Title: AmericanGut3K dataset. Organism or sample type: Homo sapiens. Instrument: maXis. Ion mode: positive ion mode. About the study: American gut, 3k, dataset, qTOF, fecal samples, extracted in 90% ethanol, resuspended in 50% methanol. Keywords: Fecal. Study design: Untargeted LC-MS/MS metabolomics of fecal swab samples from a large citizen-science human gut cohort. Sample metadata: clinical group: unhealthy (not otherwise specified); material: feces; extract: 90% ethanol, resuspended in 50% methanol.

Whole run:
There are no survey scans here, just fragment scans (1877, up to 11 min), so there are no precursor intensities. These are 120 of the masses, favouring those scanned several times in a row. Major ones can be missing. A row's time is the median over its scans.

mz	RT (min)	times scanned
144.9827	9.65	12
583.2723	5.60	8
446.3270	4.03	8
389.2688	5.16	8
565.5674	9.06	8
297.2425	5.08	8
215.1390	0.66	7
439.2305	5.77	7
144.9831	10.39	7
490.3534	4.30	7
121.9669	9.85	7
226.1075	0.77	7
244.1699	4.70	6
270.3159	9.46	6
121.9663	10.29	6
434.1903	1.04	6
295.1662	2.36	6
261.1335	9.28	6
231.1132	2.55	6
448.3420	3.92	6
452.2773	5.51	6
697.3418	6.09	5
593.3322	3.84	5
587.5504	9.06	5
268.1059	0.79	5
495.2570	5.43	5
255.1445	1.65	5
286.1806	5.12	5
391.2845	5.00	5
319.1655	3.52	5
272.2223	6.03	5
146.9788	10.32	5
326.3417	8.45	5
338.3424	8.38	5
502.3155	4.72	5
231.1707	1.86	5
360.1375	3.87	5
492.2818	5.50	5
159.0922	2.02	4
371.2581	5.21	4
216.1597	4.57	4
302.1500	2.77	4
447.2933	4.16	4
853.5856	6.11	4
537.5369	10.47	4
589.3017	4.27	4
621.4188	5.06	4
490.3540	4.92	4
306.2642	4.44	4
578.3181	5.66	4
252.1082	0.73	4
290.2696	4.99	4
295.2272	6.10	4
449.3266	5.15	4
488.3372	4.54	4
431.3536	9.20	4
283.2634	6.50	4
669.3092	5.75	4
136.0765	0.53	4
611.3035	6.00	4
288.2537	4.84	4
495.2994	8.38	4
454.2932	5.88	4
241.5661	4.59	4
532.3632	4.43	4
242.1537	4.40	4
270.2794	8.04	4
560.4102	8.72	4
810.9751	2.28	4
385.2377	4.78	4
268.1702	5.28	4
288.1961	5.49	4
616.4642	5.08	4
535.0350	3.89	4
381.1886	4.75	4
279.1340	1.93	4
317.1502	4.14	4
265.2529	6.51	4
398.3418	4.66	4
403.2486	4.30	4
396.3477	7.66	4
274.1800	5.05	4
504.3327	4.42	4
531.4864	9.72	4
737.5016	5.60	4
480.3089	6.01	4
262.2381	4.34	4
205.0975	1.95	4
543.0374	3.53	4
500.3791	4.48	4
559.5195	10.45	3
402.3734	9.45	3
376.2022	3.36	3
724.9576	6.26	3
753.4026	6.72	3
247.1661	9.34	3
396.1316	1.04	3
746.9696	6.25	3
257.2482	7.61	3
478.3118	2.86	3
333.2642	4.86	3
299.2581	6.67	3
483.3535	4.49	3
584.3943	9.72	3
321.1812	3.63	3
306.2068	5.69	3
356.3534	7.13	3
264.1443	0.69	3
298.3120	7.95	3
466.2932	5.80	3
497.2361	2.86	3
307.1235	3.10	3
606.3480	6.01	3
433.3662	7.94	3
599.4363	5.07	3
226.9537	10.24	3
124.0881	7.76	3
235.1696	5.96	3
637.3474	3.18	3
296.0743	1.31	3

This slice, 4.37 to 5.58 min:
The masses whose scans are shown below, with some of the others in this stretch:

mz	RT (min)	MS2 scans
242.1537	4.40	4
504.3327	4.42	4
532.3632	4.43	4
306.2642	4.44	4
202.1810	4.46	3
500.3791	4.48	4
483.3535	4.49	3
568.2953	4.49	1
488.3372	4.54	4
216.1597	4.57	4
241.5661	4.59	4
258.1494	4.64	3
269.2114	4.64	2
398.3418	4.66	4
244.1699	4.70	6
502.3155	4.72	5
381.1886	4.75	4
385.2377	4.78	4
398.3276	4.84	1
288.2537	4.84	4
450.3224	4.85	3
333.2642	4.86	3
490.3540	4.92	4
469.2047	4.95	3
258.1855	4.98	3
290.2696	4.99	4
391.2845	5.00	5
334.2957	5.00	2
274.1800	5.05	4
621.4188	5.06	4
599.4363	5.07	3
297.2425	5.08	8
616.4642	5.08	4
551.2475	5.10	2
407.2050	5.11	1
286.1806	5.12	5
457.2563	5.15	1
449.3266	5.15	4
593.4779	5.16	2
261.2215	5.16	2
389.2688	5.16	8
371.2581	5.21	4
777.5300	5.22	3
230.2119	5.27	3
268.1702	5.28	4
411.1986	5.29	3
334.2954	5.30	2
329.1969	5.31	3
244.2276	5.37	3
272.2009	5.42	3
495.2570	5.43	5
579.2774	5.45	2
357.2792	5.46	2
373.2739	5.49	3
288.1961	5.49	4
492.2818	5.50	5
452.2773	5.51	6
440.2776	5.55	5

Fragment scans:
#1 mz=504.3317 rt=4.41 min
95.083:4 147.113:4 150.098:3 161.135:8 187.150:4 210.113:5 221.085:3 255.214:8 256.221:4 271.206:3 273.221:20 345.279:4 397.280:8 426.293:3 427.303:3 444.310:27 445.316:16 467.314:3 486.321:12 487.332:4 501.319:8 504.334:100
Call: Tentative composition C29H46NO6+. A better scan would help confirm this.

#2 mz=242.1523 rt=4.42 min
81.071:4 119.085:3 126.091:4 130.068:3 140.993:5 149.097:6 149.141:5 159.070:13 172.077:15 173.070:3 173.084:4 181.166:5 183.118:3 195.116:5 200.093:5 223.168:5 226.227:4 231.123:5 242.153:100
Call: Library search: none. No formula scored well. Low-mass fragments fit 149.141 C5H17N4O+, 149.097 C10H13O+, 119.085 C9H11+, 81.071 C6H9+.

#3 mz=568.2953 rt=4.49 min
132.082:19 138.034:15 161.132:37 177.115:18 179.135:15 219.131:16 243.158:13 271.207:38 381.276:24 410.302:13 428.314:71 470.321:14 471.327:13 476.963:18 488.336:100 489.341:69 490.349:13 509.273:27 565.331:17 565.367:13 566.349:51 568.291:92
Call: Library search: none. No formula scored well. Precursor loses H3PO4 to 470.321. Low-mass fragments fit 132.082 C9H10N+.

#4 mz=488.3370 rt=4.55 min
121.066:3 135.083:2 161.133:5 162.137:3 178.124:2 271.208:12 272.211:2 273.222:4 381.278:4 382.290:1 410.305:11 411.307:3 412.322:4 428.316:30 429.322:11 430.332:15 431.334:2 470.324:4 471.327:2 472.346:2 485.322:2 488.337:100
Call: C29H46NO5+; most likely C29H45NO5 as [M+H]+. No structure assigned. (p = 0.94). Likely class: Steroids and steroid derivatives.
Peak assignments: m/z 488.337 precursor | m/z 430.332 C27H44NO3+ loss of C2H2O2 | m/z 428.316 C27H42NO3+ loss of C2H4O2 | m/z 412.322 C27H42NO2+ loss of C2H4O3 | m/z 410.305 C24H42O5+• | m/z 273.222 C19H29O+ | m/z 271.208 C19H27O+ | m/z 178.124 C11H16NO+ | m/z 161.133 C12H17+ | m/z 121.066 C8H9O+

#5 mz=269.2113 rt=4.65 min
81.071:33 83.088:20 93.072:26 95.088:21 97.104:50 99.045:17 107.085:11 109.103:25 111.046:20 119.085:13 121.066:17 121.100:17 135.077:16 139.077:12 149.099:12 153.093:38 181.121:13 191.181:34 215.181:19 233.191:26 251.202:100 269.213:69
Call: Composition C16H29O3+; not identified further.

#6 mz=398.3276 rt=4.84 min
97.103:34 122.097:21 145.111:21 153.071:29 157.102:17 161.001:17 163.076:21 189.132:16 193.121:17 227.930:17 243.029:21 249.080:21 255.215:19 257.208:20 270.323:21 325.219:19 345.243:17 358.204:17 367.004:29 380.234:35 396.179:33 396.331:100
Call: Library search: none. No formula scored well. Low-mass fragments fit 157.102 C12H13+, 153.071 C12H9+, 122.097 C8H12N+.

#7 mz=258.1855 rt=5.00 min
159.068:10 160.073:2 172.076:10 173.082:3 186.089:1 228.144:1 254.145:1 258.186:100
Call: Tentatively 2-n-octyl-4-hydroxyquinoline, CCCCCCCCc1cc(=O)c2ccccc2[nH]1 (C17H23NO, [M+H]+). (p = 0.62). Likely class: Quinolines and derivatives.
Candidates for C17H23NO [M+H]+, with the chance of each: 2-n-octyl-4-hydroxyquinoline, CCCCCCCCc1cc(=O)c2ccccc2[nH]1, p=0.62 | 2-(6-methylheptyl)-1H-quinolin-4-one, CC(C)CCCCCc1cc(=O)c2ccccc2[nH]1, p=0.05 | 2-(4-methylheptyl)-1H-quinolin-4-one, CCCC(C)CCCc1cc(=O)c2ccccc2[nH]1, p=0.04 | other, p=0.29
Peak assignments: m/z 258.186 precursor | m/z 172.076 C11H10NO+ loss of C6H14 | m/z 159.068 C10H9NO+•

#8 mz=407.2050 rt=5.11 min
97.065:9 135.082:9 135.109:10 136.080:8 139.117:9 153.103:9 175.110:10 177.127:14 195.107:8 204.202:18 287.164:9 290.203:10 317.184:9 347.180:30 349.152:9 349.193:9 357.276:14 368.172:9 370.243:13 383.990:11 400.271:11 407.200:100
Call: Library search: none. No formula scored well. Low-mass fragments fit 153.103 C8H13N2O+, 97.065 C6H9O+.

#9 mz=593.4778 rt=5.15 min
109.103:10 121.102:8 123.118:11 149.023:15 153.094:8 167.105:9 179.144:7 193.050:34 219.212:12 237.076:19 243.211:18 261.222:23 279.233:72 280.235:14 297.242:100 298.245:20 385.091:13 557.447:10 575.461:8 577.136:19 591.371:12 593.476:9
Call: Composition C36H65O6+; not identified further. A better scan would help confirm this.

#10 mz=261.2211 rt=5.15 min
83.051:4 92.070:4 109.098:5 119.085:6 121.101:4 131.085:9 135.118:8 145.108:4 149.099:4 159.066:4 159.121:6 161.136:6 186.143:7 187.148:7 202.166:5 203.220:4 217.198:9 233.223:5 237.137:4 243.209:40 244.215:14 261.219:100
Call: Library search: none. No formula scored well. Low-mass fragments fit 135.118 C10H15+, 121.101 C9H13+.

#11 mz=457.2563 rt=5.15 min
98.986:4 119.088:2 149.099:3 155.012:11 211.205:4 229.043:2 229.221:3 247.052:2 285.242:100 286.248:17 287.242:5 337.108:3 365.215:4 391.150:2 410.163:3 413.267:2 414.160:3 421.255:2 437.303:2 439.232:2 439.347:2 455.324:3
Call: Tentative composition C20H42O9P+. A better scan would help confirm this.

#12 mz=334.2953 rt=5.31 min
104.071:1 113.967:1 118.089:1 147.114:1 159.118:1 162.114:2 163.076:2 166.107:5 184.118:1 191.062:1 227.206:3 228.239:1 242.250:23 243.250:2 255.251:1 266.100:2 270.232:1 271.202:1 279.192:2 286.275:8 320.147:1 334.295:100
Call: Composition C18H40NO4+; not identified further. A better scan would help confirm this.

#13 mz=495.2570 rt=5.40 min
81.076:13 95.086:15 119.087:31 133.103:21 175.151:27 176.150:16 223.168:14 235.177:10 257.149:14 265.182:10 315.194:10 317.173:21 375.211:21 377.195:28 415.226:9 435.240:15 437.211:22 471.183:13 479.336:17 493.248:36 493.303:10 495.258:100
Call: Tentative composition C24H40NaO9+. A better scan would help confirm this.

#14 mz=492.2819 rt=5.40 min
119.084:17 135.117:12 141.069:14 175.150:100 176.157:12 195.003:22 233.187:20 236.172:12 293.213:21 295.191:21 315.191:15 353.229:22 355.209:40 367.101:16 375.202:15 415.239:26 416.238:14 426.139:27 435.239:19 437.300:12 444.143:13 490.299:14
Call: Composition C23H42NO10+; not identified further. A better scan would help confirm this.

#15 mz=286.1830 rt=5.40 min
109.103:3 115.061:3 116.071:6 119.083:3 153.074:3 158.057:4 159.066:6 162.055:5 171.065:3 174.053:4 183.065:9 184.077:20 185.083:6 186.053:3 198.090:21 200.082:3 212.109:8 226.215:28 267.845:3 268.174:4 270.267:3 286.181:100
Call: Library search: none. No formula scored well. Precursor loses H2O to 268.174. Low-mass fragments fit 116.071 C5H10NO2+.

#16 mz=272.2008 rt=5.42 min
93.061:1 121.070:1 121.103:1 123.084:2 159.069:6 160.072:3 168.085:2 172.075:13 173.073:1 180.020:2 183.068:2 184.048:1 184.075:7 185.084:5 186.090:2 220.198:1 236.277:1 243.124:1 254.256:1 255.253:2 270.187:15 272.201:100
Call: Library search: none. No formula scored well.

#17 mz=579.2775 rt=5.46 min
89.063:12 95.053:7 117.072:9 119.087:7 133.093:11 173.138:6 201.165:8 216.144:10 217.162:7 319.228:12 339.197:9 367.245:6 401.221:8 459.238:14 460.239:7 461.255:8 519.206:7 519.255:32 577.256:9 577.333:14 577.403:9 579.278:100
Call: Tentative composition C28H44NaO11+. A better scan would help confirm this.

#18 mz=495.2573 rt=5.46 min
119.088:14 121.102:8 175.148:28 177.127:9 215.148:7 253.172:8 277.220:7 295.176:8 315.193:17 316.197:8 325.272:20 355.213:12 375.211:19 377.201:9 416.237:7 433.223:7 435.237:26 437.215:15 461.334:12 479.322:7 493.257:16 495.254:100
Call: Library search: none. No formula scored well. Precursor loses C2H4O2 to 435.237. Low-mass fragments fit 121.102 C9H13+.

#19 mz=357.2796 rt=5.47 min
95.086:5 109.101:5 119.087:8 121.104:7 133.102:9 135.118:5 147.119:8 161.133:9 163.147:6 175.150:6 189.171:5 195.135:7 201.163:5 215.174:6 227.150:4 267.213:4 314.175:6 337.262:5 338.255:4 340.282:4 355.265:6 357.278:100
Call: Composition C24H37O2+; not identified further.

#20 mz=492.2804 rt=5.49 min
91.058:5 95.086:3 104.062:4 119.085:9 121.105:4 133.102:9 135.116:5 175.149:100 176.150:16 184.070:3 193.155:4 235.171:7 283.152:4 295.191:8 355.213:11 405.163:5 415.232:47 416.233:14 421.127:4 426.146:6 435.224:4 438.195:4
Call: C23H42NO10+; most likely C23H38O10 as [M+NH4]+. No structure assigned. A better scan would help confirm this. (p = 0.87).
Peak assignments: m/z 435.224 C20H35O10+ loss of C3H7N | m/z 355.213 C19H31O6+ loss of C4H11NO4 | m/z 295.191 C17H27O4+ loss of C6H15NO6 | m/z 235.171 C15H23O2+ | m/z 175.149 C13H19+ | m/z 133.102 C10H13+ | m/z 119.085 C9H11+

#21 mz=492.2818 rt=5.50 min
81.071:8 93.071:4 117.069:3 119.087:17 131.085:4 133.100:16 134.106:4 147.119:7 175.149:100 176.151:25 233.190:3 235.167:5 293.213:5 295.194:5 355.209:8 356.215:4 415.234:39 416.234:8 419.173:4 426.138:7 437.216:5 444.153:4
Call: C23H42NO10+; most likely C23H38O10 as [M+NH4]+. No structure assigned. A better scan would help confirm this. (p = 0.87).
Peak assignments: m/z 415.234 C21H35O8+ loss of C2H7NO2 | m/z 293.213 C18H29O3+ loss of C5H13NO7 | m/z 175.149 C13H19+ | m/z 119.087 C9H11+ | m/z 81.071 C6H9+

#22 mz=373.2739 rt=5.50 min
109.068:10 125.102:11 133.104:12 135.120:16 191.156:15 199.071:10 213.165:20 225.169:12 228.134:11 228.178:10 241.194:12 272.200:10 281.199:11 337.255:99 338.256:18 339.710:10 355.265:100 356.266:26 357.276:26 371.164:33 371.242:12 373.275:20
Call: Composition C24H37O3+; not identified further.

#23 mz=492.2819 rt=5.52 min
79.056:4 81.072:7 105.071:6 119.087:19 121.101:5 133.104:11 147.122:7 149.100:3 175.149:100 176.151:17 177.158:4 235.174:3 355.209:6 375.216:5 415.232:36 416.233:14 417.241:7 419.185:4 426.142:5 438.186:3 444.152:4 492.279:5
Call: C23H42NO10+; most likely C23H38O10 as [M+NH4]+. No structure assigned. A better scan would help confirm this. (p = 0.87).
Peak assignments: m/z 492.279 precursor | m/z 175.149 C13H19+ | m/z 121.101 C9H13+ | m/z 119.087 C9H11+ | m/z 105.071 C8H9+

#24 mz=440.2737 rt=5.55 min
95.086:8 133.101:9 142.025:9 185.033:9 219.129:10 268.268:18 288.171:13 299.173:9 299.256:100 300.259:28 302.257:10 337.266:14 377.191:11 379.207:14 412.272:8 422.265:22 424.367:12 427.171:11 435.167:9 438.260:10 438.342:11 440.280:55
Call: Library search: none. No formula scored well. Precursor loses H2O to 422.265, C2H8NO4P to 299.256. Low-mass fragments fit 95.086 C7H11+.

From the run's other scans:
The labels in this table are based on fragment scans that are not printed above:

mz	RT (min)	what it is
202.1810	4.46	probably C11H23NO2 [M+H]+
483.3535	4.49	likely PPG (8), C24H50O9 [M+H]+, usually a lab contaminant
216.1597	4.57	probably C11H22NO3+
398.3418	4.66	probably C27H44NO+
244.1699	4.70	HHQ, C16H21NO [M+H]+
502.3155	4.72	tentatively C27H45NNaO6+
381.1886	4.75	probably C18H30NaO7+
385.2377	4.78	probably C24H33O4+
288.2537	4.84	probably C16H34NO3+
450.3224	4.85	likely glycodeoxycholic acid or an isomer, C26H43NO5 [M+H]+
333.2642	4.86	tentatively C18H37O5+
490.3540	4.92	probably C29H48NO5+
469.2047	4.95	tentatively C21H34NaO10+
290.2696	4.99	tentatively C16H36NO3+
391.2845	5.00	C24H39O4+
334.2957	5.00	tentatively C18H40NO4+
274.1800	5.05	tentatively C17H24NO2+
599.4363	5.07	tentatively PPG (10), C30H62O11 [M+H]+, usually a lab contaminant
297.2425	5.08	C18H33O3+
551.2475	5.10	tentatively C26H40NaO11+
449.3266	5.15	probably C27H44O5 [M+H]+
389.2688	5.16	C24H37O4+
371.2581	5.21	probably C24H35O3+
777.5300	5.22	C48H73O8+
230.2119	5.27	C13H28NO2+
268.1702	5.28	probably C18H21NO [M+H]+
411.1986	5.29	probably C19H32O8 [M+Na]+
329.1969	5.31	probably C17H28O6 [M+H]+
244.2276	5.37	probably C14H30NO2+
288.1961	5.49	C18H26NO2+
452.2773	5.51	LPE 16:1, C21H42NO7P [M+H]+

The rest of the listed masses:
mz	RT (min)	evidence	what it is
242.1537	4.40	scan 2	no label
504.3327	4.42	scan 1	tentatively C29H46NO6+
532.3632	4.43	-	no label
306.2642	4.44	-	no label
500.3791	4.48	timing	probably [M+NH4]+ of the molecule that gives 483.3535 (likely PPG (8)), usually a lab contaminant
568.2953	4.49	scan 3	no label
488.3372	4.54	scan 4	probably C29H45NO5 [M+H]+
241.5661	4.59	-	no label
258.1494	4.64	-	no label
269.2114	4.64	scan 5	probably C16H29O3+
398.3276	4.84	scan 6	no label
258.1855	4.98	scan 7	tentatively 2-n-octyl-4-hydroxyquinoline, C17H23NO [M+H]+
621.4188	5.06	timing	probably [M+Na]+ of the molecule that gives 599.4363 (tentatively PPG (10)), usually a lab contaminant
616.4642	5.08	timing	probably [M+NH4]+ of the molecule that gives 599.4363 (tentatively PPG (10)), usually a lab contaminant
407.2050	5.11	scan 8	no label
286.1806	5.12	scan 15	no label
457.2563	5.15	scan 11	tentatively C20H42O9P+
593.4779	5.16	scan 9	probably C36H65O6+
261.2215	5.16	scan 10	no label
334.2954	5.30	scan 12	probably C18H40NO4+
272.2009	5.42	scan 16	no label
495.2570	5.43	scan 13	tentatively C24H40NaO9+
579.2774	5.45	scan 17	tentatively C28H44NaO11+
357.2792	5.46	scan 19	probably C24H37O2+
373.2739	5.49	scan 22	probably C24H37O3+
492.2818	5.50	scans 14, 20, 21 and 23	probably C23H38O10 [M+NH4]+
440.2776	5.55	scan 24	no label

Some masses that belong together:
- At 4.49 min, 2 masses probably come from one molecule, likely PPG (8) (C24H50O9), usually a lab contaminant: 483.3535 [M+H]+ and 500.3791 [M+NH4]+.
- At 5.07 min, 3 masses probably come from one molecule, tentatively PPG (10) (C30H62O11), usually a lab contaminant: 599.4363 [M+H]+, 621.4188 [M+Na]+ and 616.4642 [M+NH4]+.